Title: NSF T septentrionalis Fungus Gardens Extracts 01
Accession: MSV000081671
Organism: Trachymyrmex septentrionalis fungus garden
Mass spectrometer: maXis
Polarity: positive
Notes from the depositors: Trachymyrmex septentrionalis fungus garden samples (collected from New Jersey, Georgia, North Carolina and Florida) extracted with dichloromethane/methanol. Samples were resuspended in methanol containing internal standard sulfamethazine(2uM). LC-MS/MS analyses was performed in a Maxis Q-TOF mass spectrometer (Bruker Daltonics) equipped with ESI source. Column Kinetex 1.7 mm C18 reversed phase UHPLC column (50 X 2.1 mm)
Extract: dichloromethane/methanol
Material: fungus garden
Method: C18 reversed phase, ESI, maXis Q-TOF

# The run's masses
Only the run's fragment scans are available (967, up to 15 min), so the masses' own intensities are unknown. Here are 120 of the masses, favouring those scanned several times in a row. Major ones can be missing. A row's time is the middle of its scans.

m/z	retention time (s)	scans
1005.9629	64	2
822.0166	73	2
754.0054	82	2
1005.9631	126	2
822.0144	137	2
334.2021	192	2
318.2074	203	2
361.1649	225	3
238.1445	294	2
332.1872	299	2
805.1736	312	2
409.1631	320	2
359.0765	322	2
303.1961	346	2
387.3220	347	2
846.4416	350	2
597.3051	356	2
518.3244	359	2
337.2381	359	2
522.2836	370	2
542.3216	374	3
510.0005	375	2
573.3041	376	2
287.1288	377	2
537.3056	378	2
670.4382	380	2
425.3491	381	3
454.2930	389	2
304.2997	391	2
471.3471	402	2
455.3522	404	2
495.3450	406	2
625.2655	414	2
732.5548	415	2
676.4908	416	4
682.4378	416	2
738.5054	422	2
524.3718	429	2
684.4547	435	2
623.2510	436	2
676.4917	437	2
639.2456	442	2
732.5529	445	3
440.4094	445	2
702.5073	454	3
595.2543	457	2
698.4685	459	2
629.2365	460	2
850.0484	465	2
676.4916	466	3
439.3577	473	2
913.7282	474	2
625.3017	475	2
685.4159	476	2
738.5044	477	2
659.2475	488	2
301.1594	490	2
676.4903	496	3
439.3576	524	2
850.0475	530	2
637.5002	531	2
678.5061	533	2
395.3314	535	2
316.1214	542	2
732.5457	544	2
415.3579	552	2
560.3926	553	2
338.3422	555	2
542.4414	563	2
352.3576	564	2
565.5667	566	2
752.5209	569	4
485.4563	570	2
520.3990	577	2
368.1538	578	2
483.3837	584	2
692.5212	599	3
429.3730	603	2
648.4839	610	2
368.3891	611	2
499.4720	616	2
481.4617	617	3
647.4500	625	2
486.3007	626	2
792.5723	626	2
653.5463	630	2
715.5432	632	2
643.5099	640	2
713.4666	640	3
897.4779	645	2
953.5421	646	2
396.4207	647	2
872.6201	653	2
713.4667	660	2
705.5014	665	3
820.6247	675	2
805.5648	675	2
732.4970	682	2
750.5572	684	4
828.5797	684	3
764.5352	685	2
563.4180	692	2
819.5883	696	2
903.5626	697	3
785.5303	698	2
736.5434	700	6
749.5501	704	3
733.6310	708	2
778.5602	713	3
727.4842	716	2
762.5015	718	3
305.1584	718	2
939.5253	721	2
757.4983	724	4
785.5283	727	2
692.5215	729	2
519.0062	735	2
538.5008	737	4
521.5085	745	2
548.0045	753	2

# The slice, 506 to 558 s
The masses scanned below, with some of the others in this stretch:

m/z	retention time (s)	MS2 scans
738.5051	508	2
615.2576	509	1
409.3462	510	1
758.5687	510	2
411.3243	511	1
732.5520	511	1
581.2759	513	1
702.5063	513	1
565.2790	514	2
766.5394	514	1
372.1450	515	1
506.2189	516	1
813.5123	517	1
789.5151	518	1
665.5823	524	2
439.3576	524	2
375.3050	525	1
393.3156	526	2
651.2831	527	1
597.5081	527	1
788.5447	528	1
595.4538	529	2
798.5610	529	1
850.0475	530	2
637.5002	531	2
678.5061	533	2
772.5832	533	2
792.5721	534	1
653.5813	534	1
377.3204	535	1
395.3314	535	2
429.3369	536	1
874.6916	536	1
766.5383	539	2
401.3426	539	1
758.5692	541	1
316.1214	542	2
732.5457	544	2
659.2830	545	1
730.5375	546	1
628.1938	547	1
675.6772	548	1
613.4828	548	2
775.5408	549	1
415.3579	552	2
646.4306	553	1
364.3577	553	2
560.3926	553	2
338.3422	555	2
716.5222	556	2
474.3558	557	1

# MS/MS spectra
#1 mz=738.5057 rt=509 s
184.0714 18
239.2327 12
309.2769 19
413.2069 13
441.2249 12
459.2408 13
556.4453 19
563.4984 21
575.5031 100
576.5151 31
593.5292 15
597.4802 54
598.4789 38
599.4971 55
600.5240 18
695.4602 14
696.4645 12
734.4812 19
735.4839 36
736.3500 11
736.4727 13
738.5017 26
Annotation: Tentative composition C41H73NO8P+.

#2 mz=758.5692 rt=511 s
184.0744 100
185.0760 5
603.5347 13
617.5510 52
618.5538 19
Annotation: Composition C42H81NO8P+; not identified further. A better scan would help confirm this.

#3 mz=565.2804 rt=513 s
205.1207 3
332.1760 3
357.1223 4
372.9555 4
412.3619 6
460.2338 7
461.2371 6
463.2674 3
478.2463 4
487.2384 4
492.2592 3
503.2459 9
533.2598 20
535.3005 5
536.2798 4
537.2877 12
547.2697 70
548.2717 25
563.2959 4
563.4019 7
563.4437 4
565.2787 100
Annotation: Tentative composition C34H37N4O4+. Confidence 0.68. Likely class: Tetrapyrroles and derivatives.
Assigned peaks: 565.2787 C34H37N4O4+ precursor; 547.2697 C34H35N4O3+ (loss of H2O); 537.2877 C33H37N4O3+ (loss of CO); 487.2384 C33H31N2O2+ (loss of CH6N2O2); 478.2463 C31H32N3O2+ (loss of C3H5NO2); 357.1223 C22H17N2O3+; 332.1760 C21H22N3O+

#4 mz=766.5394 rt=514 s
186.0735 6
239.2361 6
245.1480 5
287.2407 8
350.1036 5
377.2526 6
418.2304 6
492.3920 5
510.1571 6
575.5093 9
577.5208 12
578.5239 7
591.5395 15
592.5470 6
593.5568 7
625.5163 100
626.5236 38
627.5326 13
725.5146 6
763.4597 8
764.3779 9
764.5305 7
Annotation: Level 3: PE 38:5 | C43H76NO8P | [M+H]+.
Assigned peaks: 627.5326 C41H71O4+; 626.5236 C37H73NO4P+; 592.5470 C41H70NO+; 591.5395 C41H69NO+•; 239.2361 C16H31O+

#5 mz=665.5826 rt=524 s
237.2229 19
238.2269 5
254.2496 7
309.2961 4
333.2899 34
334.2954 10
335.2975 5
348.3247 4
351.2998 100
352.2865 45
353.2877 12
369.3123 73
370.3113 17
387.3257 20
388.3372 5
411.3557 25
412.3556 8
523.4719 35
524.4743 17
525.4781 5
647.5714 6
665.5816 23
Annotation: C40H77N2O5+; most likely C40H76N2O5 as [M+H]+. No structure assigned. Confidence 0.87. Likely class: Carboxylic acids and derivatives.
Structure candidates for C40H76N2O5 [M+H]+, most likely first: CCCCCCCCCCCCCC(CC(=O)NC(CCCN)C(=O)O)OC(=O)CCCCCCCCCC1CC1CCCCCC 25%; CCCCCCCCCC=CCCCCCCCC(=O)OC(CCCCCCCC)CCCCCCC(=O)NC(CCCN)C(=O)O 24%; something else 51%
Assigned peaks: 665.5816 C40H77N2O5+ precursor; 647.5714 C40H75N2O4+ (loss of H2O); 523.4719 C33H63O4+; 411.3557 C24H47N2O3+; 369.3123 C21H41N2O3+; 352.2865 C24H36N2+•; 351.2998 C21H39N2O2+; 348.3247 C23H42NO+; 333.2899 C21H37N2O+

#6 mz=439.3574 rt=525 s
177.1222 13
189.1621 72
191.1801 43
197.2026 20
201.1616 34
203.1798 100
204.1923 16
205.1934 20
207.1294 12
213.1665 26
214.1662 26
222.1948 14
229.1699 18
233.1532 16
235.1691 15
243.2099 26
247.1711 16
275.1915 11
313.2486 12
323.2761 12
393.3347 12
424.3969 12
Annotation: Tentative composition C30H47O2+.

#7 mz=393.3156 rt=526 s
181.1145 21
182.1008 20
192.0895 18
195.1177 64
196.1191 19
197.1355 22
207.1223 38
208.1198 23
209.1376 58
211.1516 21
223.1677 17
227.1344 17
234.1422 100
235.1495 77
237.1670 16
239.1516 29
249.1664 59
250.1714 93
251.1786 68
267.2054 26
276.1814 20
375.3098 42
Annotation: Tentative composition C28H41O+. A better scan would help confirm this. Much of the strong signal is not assigned to this ion.

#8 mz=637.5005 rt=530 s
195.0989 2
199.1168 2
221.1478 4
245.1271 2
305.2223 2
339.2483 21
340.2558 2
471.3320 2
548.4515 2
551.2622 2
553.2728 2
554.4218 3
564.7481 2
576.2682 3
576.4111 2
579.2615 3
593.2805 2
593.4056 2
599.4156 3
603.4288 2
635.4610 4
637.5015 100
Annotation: Tentative composition C36H70NaO7+. Another ion of the same compound would help confirm this.

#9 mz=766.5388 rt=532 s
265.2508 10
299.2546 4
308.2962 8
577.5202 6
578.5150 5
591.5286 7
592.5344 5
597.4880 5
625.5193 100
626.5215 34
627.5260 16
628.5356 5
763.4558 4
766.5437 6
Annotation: Fragments are those of a phosphatidylethanolamine. Mass fits PE 38:5, C43H76NO8P, as [M+H]+.
Assigned peaks: 766.5437 C43H77NO8P+ precursor; 625.5193 C41H69O4+; 597.4880 C39H65O4+; 578.5150 C36H68NO4+; 577.5202 C37H69O4+

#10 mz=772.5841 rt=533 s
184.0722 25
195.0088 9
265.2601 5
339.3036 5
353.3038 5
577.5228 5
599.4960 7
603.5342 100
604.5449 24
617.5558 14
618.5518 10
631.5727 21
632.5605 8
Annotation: Composition C43H83NO8P+; not identified further. Confidence 0.99. Likely class: Glycerophospholipids.
Assigned peaks: 632.5605 C40H74NO4+; 603.5342 C39H71O4+; 353.3038 C22H41O3+; 339.3036 C25H39+; 184.0722 C5H15NO4P+

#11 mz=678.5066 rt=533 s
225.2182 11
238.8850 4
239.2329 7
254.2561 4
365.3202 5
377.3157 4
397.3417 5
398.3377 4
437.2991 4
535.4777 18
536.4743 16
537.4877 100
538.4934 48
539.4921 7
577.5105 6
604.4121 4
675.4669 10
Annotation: [M+H]+ of PE 31:0, C36H72NO8P (rule-based lipid annotation).
Assigned peaks: 537.4877 C34H65O4+; 377.3157 C21H46O3P+; 365.3202 C27H41+

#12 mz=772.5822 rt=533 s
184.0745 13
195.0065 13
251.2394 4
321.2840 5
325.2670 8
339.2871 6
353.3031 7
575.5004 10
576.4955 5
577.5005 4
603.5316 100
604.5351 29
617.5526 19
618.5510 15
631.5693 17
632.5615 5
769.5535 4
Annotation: Composition C43H83NO8P+; not identified further. Confidence 0.94. Likely class: Glycerophospholipids.
Assigned peaks: 632.5615 C40H74NO4+; 617.5526 C40H73O4+; 603.5316 C39H71O4+; 575.5004 C37H67O4+; 353.3031 C22H41O3+

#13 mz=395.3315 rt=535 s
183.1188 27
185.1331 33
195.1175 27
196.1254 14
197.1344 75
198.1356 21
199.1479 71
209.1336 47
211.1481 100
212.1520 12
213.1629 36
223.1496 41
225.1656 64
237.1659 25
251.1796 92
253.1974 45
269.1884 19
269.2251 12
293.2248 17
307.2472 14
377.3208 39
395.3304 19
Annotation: Composition C28H43O+; not identified further. Confidence 1.00.
Structure candidates for C28H42O [M+H]+, most likely first: CC(C)C(C)C=CC(C)C1CC=C2C3=C(CCC21C)C1(C)CCC(O)CC1=CC3 11%; something else 89%
Assigned peaks: 395.3304 C28H43O+ precursor; 377.3208 C28H41+ (loss of H2O); 293.2248 C22H29+; 269.2251 C20H29+; 269.1884 C19H25O+; 251.1796 C19H23+; 213.1629 C16H21+; 211.1481 C16H19+; 199.1479 C15H19+; 196.1254 C15H16+•; 195.1175 C15H15+; 185.1331 C14H17+

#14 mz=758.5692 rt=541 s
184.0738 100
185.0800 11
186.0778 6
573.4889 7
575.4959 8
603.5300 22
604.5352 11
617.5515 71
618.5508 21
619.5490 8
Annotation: Composition C42H81NO8P+; not identified further. Confidence 0.98. Likely class: Glycerophospholipids.
Assigned peaks: 617.5515 C40H73O4+; 573.4889 C37H65O4+; 184.0738 C5H15NO4P+

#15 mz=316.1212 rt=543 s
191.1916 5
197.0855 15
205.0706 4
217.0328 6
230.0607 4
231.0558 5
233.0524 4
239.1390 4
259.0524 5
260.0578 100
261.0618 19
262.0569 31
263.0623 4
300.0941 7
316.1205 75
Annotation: Tentatively Bumetrizole, Cc1cc(-n2nc3ccc(Cl)cc3n2)c(O)c(C(C)(C)C)c1 (C17H18ClN3O, [M+H]+). A better scan would help confirm this. Confidence 0.58.
Structure candidates for C17H18ClN3O [M+H]+, most likely first: Bumetrizole, Cc1cc(-n2nc3ccc(Cl)cc3n2)c(O)c(C(C)(C)C)c1 58%; something else 42%
Assigned peaks: 316.1205 C17H19ClN3O+ precursor; 260.0578 C13H11ClN3O+ (loss of C4H8)

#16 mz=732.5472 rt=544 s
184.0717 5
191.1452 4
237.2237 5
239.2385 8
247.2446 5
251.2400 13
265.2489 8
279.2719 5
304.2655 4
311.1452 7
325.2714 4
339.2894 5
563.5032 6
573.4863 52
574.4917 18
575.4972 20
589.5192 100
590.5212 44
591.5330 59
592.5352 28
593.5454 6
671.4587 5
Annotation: Tentative composition C40H77NO8P+. Confidence 0.90. Likely class: Glycerophospholipids. The selected precursor is its M+2 isotope peak.

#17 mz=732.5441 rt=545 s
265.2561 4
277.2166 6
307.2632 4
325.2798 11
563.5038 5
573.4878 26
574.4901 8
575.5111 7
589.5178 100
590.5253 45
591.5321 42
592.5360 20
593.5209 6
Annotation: Tentative composition C40H77NO8P+.

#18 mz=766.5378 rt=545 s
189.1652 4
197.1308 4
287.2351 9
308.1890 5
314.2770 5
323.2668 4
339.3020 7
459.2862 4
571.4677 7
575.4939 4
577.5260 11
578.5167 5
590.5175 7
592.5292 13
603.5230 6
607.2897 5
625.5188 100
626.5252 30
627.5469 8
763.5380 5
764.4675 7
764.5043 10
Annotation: phosphatidylethanolamine; PE 38:5; C43H76NO8P; [M+H]+.
Assigned peaks: 626.5252 C37H73NO4P+; 625.5188 C41H69O4+; 592.5292 C37H70NO4+; 459.2862 C24H44O6P+; 197.1308 C8H22O3P+

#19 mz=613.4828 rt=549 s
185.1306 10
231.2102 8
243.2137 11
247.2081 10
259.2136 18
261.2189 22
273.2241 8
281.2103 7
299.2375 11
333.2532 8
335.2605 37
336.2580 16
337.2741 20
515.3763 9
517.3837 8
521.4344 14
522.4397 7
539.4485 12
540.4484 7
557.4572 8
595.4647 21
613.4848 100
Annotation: Composition C39H65O5+; not identified further. A better scan would help confirm this.

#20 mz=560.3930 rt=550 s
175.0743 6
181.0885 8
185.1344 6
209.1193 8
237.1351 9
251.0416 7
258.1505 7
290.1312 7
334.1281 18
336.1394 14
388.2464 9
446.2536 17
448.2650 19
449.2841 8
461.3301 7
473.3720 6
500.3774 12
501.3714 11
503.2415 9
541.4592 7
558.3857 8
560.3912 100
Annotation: Tentative composition C31H55NNaO6+. A better scan would help confirm this.

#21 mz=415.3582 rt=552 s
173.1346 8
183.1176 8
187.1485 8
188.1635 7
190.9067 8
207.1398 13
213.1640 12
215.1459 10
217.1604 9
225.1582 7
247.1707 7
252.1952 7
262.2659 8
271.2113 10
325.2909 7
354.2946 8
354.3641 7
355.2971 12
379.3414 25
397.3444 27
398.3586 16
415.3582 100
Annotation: Composition C28H47O2+; not identified further. A better scan would help confirm this.

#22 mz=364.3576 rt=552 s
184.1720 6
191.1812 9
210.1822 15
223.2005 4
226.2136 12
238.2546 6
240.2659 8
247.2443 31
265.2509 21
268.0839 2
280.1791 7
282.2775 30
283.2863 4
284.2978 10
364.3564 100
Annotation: Tentative composition C24H46NO+. A better scan would help confirm this.

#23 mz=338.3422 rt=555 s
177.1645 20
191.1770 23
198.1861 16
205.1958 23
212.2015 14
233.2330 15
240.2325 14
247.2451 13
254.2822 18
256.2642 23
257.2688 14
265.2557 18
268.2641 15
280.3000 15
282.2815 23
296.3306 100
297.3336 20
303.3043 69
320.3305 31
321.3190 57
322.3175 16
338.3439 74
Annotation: Neutral losses: H2O + NH3 to 303.3043, C2H2O to 296.3306.

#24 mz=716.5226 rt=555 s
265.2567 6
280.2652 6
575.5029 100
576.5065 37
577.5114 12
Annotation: [M+H]+ of PE 34:2, C39H74NO8P (rule-based lipid annotation).
Assigned peaks: 575.5029 C37H67O4+

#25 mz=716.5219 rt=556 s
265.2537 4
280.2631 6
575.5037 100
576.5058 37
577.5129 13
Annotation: Fragments are those of a phosphatidylethanolamine. Mass fits PE 34:2, C39H74NO8P, as [M+H]+.
Assigned peaks: 575.5037 C37H67O4+; 280.2631 C18H34NO+

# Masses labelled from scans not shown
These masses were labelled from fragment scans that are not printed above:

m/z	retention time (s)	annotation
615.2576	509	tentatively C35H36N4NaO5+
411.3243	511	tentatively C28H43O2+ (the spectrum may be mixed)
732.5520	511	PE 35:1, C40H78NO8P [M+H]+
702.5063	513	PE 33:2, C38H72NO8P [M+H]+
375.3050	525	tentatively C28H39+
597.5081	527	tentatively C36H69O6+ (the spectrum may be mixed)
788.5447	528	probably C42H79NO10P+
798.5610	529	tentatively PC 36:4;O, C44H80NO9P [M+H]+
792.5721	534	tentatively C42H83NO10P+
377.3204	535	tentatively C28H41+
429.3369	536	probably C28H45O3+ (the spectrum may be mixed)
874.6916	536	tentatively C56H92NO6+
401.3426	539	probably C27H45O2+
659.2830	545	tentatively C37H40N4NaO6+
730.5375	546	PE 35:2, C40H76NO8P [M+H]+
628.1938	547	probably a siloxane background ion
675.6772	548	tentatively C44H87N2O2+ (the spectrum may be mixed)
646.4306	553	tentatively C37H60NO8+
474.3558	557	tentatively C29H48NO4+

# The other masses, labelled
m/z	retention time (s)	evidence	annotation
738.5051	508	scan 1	tentatively C41H73NO8P+
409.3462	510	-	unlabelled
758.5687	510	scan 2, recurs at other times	probably C42H81NO8P+ (perhaps background, or a peak's tail)
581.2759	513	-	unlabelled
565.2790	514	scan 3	tentatively C34H37N4O4+
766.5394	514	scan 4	PE 38:5, C43H76NO8P [M+H]+
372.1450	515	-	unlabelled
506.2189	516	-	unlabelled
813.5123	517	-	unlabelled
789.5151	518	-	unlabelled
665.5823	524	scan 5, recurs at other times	probably C40H76N2O5 [M+H]+ (perhaps background, or a peak's tail)
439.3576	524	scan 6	tentatively C30H47O2+
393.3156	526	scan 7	tentatively C28H41O+ (the spectrum may be mixed)
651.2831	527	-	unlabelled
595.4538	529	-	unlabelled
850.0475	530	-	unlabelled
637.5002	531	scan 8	tentatively C36H70NaO7+
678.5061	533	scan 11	PE 31:0, C36H72NO8P [M+H]+
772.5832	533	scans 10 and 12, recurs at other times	C43H83NO8P+ (perhaps background, or a peak's tail)
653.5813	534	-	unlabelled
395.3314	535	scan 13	C28H43O+
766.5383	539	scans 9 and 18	PE 38:5, C43H76NO8P [M+H]+
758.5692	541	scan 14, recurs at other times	C42H81NO8P+ (perhaps background, or a peak's tail)
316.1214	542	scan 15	tentatively Bumetrizole, C17H18ClN3O [M+H]+, usually a lab contaminant
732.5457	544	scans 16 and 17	perhaps an isotope peak of C40H77NO8P+
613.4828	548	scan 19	probably C39H65O5+
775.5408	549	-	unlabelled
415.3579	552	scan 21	probably C28H47O2+
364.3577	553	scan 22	tentatively C24H46NO+
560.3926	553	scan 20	tentatively C31H55NNaO6+
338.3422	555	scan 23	unlabelled
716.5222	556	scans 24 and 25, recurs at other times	PE 34:2, C39H74NO8P [M+H]+ (perhaps background, or a peak's tail)